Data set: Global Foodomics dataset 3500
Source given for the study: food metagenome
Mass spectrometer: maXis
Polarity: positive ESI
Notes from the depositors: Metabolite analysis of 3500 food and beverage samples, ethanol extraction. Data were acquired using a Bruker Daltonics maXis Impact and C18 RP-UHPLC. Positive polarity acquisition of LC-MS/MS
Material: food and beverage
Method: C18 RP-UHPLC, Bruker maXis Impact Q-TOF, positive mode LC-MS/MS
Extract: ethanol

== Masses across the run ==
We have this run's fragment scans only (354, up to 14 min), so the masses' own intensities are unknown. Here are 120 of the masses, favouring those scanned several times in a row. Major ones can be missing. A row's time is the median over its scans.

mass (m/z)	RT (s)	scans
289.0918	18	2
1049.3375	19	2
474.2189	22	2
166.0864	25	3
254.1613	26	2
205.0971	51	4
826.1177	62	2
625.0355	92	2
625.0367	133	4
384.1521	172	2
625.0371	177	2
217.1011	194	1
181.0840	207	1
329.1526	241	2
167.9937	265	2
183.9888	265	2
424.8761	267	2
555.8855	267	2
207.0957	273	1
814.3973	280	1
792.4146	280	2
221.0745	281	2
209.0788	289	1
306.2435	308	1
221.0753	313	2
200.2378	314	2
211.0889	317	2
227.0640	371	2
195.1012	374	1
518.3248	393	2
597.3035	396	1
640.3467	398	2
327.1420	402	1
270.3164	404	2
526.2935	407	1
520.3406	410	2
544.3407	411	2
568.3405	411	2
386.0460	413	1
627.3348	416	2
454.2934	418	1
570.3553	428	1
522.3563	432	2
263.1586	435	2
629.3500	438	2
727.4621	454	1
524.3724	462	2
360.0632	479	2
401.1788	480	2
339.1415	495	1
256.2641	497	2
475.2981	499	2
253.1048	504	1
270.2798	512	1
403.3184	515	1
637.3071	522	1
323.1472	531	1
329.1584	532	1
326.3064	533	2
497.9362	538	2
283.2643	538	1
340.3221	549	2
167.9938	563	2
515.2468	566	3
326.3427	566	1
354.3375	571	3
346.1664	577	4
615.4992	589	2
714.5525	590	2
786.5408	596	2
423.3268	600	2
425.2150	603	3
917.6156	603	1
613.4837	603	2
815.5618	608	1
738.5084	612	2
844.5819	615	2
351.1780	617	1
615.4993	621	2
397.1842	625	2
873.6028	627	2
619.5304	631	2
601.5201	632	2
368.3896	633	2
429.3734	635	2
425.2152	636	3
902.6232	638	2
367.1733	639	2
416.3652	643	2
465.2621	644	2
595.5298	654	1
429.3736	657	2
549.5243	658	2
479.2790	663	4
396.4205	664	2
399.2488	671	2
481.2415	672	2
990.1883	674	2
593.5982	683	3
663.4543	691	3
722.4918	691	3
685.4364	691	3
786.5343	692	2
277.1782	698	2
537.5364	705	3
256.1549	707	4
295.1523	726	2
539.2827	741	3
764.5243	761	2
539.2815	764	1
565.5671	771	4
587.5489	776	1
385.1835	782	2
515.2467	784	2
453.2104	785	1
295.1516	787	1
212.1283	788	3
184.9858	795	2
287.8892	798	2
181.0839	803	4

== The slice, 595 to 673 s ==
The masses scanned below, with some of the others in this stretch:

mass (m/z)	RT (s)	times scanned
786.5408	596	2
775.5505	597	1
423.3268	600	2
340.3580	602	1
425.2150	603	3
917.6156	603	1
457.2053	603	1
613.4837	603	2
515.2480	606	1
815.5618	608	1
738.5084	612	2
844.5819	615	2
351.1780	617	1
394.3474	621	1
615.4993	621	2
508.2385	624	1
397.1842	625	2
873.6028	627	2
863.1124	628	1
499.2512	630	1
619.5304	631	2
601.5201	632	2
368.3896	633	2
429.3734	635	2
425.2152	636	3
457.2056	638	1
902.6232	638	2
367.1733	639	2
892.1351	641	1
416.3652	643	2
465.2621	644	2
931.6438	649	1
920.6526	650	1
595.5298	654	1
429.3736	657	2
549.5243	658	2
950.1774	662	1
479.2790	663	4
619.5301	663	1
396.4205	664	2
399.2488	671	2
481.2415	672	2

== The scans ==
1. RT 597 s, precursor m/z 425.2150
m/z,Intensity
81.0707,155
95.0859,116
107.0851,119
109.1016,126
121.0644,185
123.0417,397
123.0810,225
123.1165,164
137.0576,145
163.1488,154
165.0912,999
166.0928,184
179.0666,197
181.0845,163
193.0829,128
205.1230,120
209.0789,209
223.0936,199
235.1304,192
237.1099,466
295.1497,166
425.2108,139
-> C20H34NaO8+; most likely C20H34O8 as [M+Na]+. No structure assigned. A better scan would help confirm this.
Peak assignments:
81.0707 = C6H9+
95.0859 = C7H11+
107.0851 = C8H11+
109.1016 = C8H13+
121.0644 = C8H9O+
123.1165 = C9H15+
163.1488 = C12H19+
165.0912 = C10H13O2+
181.0845 = C8H14NaO3+
205.1230 = C13H17O2+
235.1304 = C12H20NaO3+
237.1099 = C11H18NaO4+

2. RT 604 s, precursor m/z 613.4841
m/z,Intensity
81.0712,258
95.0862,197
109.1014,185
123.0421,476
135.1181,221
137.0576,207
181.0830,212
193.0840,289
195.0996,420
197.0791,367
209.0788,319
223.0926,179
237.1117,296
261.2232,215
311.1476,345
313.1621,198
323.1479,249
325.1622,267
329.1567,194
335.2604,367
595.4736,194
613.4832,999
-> Ion formula C39H65O5+; adduct and structure open. A better scan would help confirm this.

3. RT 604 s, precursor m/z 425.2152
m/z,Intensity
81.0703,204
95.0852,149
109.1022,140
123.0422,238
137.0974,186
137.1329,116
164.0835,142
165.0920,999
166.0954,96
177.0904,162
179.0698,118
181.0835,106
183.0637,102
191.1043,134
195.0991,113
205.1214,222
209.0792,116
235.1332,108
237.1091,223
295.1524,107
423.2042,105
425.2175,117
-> C20H34NaO8+; most likely C20H34O8 as [M+Na]+. No structure assigned. A better scan would help confirm this.
Peak assignments:
81.0703 = C6H9+
95.0852 = C7H11+
109.1022 = C8H13+
137.0974 = C9H13O+
137.1329 = C10H17+
164.0835 = C10H12O2+•
165.0920 = C10H13O2+
181.0835 = C8H14NaO3+
183.0637 = C7H12NaO4+
191.1043 = C10H16NaO2+
195.0991 = C9H16NaO3+
205.1214 = C11H18NaO2+
235.1332 = C14H19O3+
295.1524 = C14H24NaO5+
425.2175 = C20H34NaO8+ (precursor)

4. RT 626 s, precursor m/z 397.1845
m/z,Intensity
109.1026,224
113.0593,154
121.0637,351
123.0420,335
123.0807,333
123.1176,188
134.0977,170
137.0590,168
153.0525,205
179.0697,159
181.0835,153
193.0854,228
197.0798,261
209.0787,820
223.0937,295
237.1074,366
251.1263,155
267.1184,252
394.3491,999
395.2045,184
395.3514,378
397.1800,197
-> C18H30NaO8+; most likely C18H30O8 as [M+Na]+. No structure assigned. A better scan would help confirm this.
Peak assignments:
113.0593 = C6H9O2+
121.0637 = C6H10NaO+
123.1176 = C9H15+
153.0525 = C6H10NaO3+
181.0835 = C8H14NaO3+
197.0798 = C8H14NaO4+
251.1263 = C12H20NaO4+
397.1800 = C18H30NaO8+ (precursor)

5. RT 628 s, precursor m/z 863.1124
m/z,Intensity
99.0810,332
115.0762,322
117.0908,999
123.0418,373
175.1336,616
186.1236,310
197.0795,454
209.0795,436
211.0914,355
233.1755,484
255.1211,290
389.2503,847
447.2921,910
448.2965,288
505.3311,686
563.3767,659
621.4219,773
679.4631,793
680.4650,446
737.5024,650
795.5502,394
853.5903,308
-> Fragments with one fitting formula: 115.0762 C6H11O2+, 99.0810 C6H11O+.

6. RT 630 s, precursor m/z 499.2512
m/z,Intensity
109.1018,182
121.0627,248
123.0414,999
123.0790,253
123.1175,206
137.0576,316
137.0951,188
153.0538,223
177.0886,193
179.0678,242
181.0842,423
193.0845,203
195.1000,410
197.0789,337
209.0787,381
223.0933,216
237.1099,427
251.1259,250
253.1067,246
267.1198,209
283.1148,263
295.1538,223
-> Fragments with one fitting formula: 123.1175 C9H15+, 109.1018 C8H13+.

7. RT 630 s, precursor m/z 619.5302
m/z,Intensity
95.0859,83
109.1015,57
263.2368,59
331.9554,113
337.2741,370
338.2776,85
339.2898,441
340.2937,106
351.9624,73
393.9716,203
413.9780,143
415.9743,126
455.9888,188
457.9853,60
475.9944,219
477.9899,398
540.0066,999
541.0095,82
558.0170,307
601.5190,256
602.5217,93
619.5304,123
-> Best ion formula, uncertain: C39H71O5+. Some main peaks are unassigned, so the spectrum may be mixed.

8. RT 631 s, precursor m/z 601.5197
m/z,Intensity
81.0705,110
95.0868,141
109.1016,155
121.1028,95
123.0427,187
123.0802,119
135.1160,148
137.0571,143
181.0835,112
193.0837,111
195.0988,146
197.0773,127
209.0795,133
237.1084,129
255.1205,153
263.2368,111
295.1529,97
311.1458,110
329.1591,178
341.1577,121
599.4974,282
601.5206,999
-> Best ion formula, uncertain: C39H69O4+.

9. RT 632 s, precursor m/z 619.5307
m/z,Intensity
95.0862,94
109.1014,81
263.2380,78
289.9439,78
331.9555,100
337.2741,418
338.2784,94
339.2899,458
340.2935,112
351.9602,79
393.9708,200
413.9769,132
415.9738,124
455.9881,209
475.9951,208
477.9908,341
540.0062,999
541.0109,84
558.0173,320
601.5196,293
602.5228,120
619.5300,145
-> Best ion formula, uncertain: C39H71O5+. Some main peaks are unassigned, so the spectrum may be mixed.

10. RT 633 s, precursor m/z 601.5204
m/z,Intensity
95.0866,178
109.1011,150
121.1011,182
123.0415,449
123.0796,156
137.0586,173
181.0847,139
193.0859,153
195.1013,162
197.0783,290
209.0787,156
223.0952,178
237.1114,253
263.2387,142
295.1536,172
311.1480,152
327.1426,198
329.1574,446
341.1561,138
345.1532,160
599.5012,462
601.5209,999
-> Ion formula C39H69O4+; adduct and structure open. A better scan would help confirm this.

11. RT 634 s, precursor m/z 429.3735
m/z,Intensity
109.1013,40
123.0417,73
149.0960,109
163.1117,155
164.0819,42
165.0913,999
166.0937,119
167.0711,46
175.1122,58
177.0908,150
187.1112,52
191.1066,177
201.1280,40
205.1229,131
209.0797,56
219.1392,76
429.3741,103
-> C29H49O2+; most likely C29H48O2 as [M+H]+. No structure assigned.
Peak assignments:
109.1013 = C8H13+
149.0960 = C10H13O+
163.1117 = C11H15O+
165.0913 = C10H13O2+
175.1122 = C12H15O+
177.0908 = C11H13O2+
191.1066 = C12H15O2+
201.1280 = C14H17O+
205.1229 = C13H17O2+
219.1392 = C14H19O2+
429.3741 = C29H49O2+ (precursor)

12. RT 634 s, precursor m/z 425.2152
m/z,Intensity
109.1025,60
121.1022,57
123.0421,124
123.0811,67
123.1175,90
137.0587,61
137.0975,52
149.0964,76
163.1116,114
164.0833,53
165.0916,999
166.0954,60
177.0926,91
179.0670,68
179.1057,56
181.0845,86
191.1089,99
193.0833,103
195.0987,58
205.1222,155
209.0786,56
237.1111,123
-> C20H34NaO8+; most likely C20H34O8 as [M+Na]+. No structure assigned. A better scan would help confirm this.
Peak assignments:
109.1025 = C8H13+
121.1022 = C9H13+
123.1175 = C9H15+
137.0975 = C9H13O+
149.0964 = C10H13O+
163.1116 = C11H15O+
165.0916 = C10H13O2+
179.1057 = C9H16NaO2+
181.0845 = C8H14NaO3+
193.0833 = C9H14NaO3+
205.1222 = C13H17O2+
237.1111 = C11H18NaO4+

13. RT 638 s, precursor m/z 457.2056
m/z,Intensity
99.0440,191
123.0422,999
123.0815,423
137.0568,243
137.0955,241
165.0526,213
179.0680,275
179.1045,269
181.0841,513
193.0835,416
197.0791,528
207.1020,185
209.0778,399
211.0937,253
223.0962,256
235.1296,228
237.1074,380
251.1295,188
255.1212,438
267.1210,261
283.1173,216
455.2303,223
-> C20H34NaO10+; most likely C20H34O10 as [M+Na]+. No structure assigned. A better scan would help confirm this.
Peak assignments:
99.0440 = C5H7O2+
165.0526 = C7H10NaO3+
179.0680 = C8H12NaO3+
179.1045 = C9H16NaO2+
181.0841 = C8H14NaO3+
193.0835 = C9H14NaO3+
197.0791 = C8H14NaO4+
207.1020 = C12H15O3+
251.1295 = C14H19O4+
255.1212 = C11H20NaO5+
267.1210 = C12H20NaO5+

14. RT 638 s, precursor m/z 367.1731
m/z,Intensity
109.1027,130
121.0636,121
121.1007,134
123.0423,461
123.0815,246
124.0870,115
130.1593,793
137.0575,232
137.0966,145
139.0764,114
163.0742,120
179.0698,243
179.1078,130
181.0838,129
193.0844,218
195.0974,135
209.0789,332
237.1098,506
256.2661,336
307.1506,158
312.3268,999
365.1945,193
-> Best ion formula, uncertain: C17H28NaO7+.
Peak assignments:
121.0636 = C6H10NaO+
121.1007 = C9H13+
137.0966 = C9H13O+
139.0764 = C8H11O2+
163.0742 = C8H12NaO2+
179.1078 = C11H15O2+
181.0838 = C8H14NaO3+
193.0844 = C9H14NaO3+
237.1098 = C11H18NaO4+

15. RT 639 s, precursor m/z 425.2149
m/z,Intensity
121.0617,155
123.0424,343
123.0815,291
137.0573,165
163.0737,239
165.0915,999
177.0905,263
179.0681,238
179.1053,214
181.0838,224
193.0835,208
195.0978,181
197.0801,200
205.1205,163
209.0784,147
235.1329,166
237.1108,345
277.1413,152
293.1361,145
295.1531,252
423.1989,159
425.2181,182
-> C20H34NaO8+; most likely C20H34O8 as [M+Na]+. No structure assigned. A better scan would help confirm this.
Peak assignments:
163.0737 = C8H12NaO2+
165.0915 = C10H13O2+
179.0681 = C8H12NaO3+
179.1053 = C9H16NaO2+
181.0838 = C8H14NaO3+
193.0835 = C9H14NaO3+
205.1205 = C11H18NaO2+
235.1329 = C14H19O3+
237.1108 = C11H18NaO4+
277.1413 = C14H22NaO4+
293.1361 = C14H22NaO5+
295.1531 = C14H24NaO5+
425.2181 = C20H34NaO8+ (precursor)

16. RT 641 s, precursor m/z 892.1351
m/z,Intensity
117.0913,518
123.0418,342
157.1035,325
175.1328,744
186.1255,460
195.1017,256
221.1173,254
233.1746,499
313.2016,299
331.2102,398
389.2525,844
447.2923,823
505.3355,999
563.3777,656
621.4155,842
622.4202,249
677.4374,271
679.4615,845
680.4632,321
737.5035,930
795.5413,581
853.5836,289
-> Fragments with one fitting formula: 117.0913 C6H13O2+.

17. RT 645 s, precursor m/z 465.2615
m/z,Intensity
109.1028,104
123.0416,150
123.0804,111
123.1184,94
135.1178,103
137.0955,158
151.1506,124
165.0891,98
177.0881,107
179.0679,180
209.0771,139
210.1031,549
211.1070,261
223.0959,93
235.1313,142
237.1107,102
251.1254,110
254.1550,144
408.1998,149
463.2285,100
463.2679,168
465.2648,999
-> Fragments with one fitting formula: 135.1178 C10H15+.

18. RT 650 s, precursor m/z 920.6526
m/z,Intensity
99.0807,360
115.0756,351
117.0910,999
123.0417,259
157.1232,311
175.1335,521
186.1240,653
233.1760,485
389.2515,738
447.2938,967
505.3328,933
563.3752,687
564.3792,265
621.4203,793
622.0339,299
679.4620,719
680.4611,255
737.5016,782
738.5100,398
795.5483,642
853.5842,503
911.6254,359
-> Fragments with one fitting formula: 157.1232 C9H17O2+, 117.0910 C6H13O2+, 115.0756 C6H11O2+, 99.0807 C6H11O+.

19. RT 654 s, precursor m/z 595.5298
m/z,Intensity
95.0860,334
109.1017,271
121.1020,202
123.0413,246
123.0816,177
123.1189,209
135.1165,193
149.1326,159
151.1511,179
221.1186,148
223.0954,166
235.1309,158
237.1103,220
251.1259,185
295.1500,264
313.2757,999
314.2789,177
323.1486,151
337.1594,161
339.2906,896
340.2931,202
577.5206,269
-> C37H71O5+; most likely C37H70O5 as [M+H]+. No structure assigned.

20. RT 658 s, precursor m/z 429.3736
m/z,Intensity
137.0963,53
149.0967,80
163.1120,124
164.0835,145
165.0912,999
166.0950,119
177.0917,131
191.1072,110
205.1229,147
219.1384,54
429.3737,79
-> C29H49O2+; most likely C29H48O2 as [M+H]+. No structure assigned.
Peak assignments:
137.0963 = C9H13O+
149.0967 = C10H13O+
163.1120 = C11H15O+
164.0835 = C10H12O2+•
165.0912 = C10H13O2+
177.0917 = C11H13O2+
191.1072 = C12H15O2+
205.1229 = C13H17O2+
219.1384 = C14H19O2+
429.3737 = C29H49O2+ (precursor)

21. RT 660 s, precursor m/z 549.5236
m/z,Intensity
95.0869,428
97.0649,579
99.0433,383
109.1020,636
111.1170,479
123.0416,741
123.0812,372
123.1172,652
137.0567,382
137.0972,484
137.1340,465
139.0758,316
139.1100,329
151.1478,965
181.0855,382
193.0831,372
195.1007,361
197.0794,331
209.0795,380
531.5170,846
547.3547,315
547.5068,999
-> Fragments with one fitting formula: 123.1172 C9H15+, 111.1170 C8H15+, 109.1020 C8H13+, 97.0649 C6H9O+.

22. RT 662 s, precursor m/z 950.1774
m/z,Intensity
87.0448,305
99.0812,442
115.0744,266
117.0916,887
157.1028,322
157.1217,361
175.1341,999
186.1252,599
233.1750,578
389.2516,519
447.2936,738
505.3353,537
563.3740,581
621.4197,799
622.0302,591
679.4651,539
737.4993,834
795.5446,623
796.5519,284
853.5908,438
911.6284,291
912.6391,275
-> Fragments with one fitting formula: 117.0916 C6H13O2+, 99.0812 C6H11O+, 87.0448 C4H7O2+.

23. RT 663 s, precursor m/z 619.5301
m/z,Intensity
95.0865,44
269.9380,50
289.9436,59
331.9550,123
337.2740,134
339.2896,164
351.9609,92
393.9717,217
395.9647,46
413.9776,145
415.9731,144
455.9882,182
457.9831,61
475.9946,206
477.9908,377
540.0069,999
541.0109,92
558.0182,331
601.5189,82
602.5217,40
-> Best ion formula, uncertain: C39H71O5+. Some main peaks are unassigned, so the spectrum may be mixed.

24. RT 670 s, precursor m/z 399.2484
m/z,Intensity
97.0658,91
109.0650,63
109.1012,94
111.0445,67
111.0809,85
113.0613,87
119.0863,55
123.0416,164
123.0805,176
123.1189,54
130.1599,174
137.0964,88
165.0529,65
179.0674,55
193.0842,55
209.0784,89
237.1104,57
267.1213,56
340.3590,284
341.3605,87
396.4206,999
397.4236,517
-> Fragments with one fitting formula: 137.0964 C9H13O+, 130.1599 C8H20N+, 119.0863 C9H11+, 111.0809 C7H11O+, 111.0445 C6H7O2+, 109.1012 C8H13+, 109.0650 C7H9O+.

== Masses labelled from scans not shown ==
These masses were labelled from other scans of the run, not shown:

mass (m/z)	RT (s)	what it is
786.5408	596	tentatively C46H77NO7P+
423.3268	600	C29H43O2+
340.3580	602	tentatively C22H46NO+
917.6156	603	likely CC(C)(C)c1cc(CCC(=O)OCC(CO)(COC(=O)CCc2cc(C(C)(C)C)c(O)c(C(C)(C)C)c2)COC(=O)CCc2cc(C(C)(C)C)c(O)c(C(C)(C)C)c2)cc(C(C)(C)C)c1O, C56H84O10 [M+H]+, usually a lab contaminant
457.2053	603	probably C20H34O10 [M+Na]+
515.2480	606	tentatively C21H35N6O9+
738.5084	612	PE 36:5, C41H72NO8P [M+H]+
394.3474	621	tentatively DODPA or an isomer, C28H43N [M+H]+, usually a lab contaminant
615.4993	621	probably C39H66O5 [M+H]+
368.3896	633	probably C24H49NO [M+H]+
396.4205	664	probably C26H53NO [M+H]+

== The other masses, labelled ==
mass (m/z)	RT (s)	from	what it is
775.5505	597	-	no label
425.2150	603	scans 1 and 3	probably C20H34O8 [M+Na]+
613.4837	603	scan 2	probably C39H65O5+
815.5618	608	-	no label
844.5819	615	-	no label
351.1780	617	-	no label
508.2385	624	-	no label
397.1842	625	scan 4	probably C18H30O8 [M+Na]+
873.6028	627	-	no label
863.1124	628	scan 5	no label
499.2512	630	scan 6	no label
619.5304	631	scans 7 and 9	tentatively C39H71O5+ (the spectrum may be mixed)
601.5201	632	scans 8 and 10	tentatively C39H69O4+
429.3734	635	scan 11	probably C29H48O2 [M+H]+
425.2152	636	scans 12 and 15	probably C20H34O8 [M+Na]+
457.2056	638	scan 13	probably C20H34O10 [M+Na]+
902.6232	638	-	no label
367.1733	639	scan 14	tentatively C17H28NaO7+
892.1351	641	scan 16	no label
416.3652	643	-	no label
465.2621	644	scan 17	no label
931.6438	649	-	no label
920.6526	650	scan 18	no label
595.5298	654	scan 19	probably C37H70O5 [M+H]+
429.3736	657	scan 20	probably C29H48O2 [M+H]+
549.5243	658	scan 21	no label
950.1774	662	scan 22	no label
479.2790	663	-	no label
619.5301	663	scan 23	tentatively C39H71O5+ (the spectrum may be mixed)
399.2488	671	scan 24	no label
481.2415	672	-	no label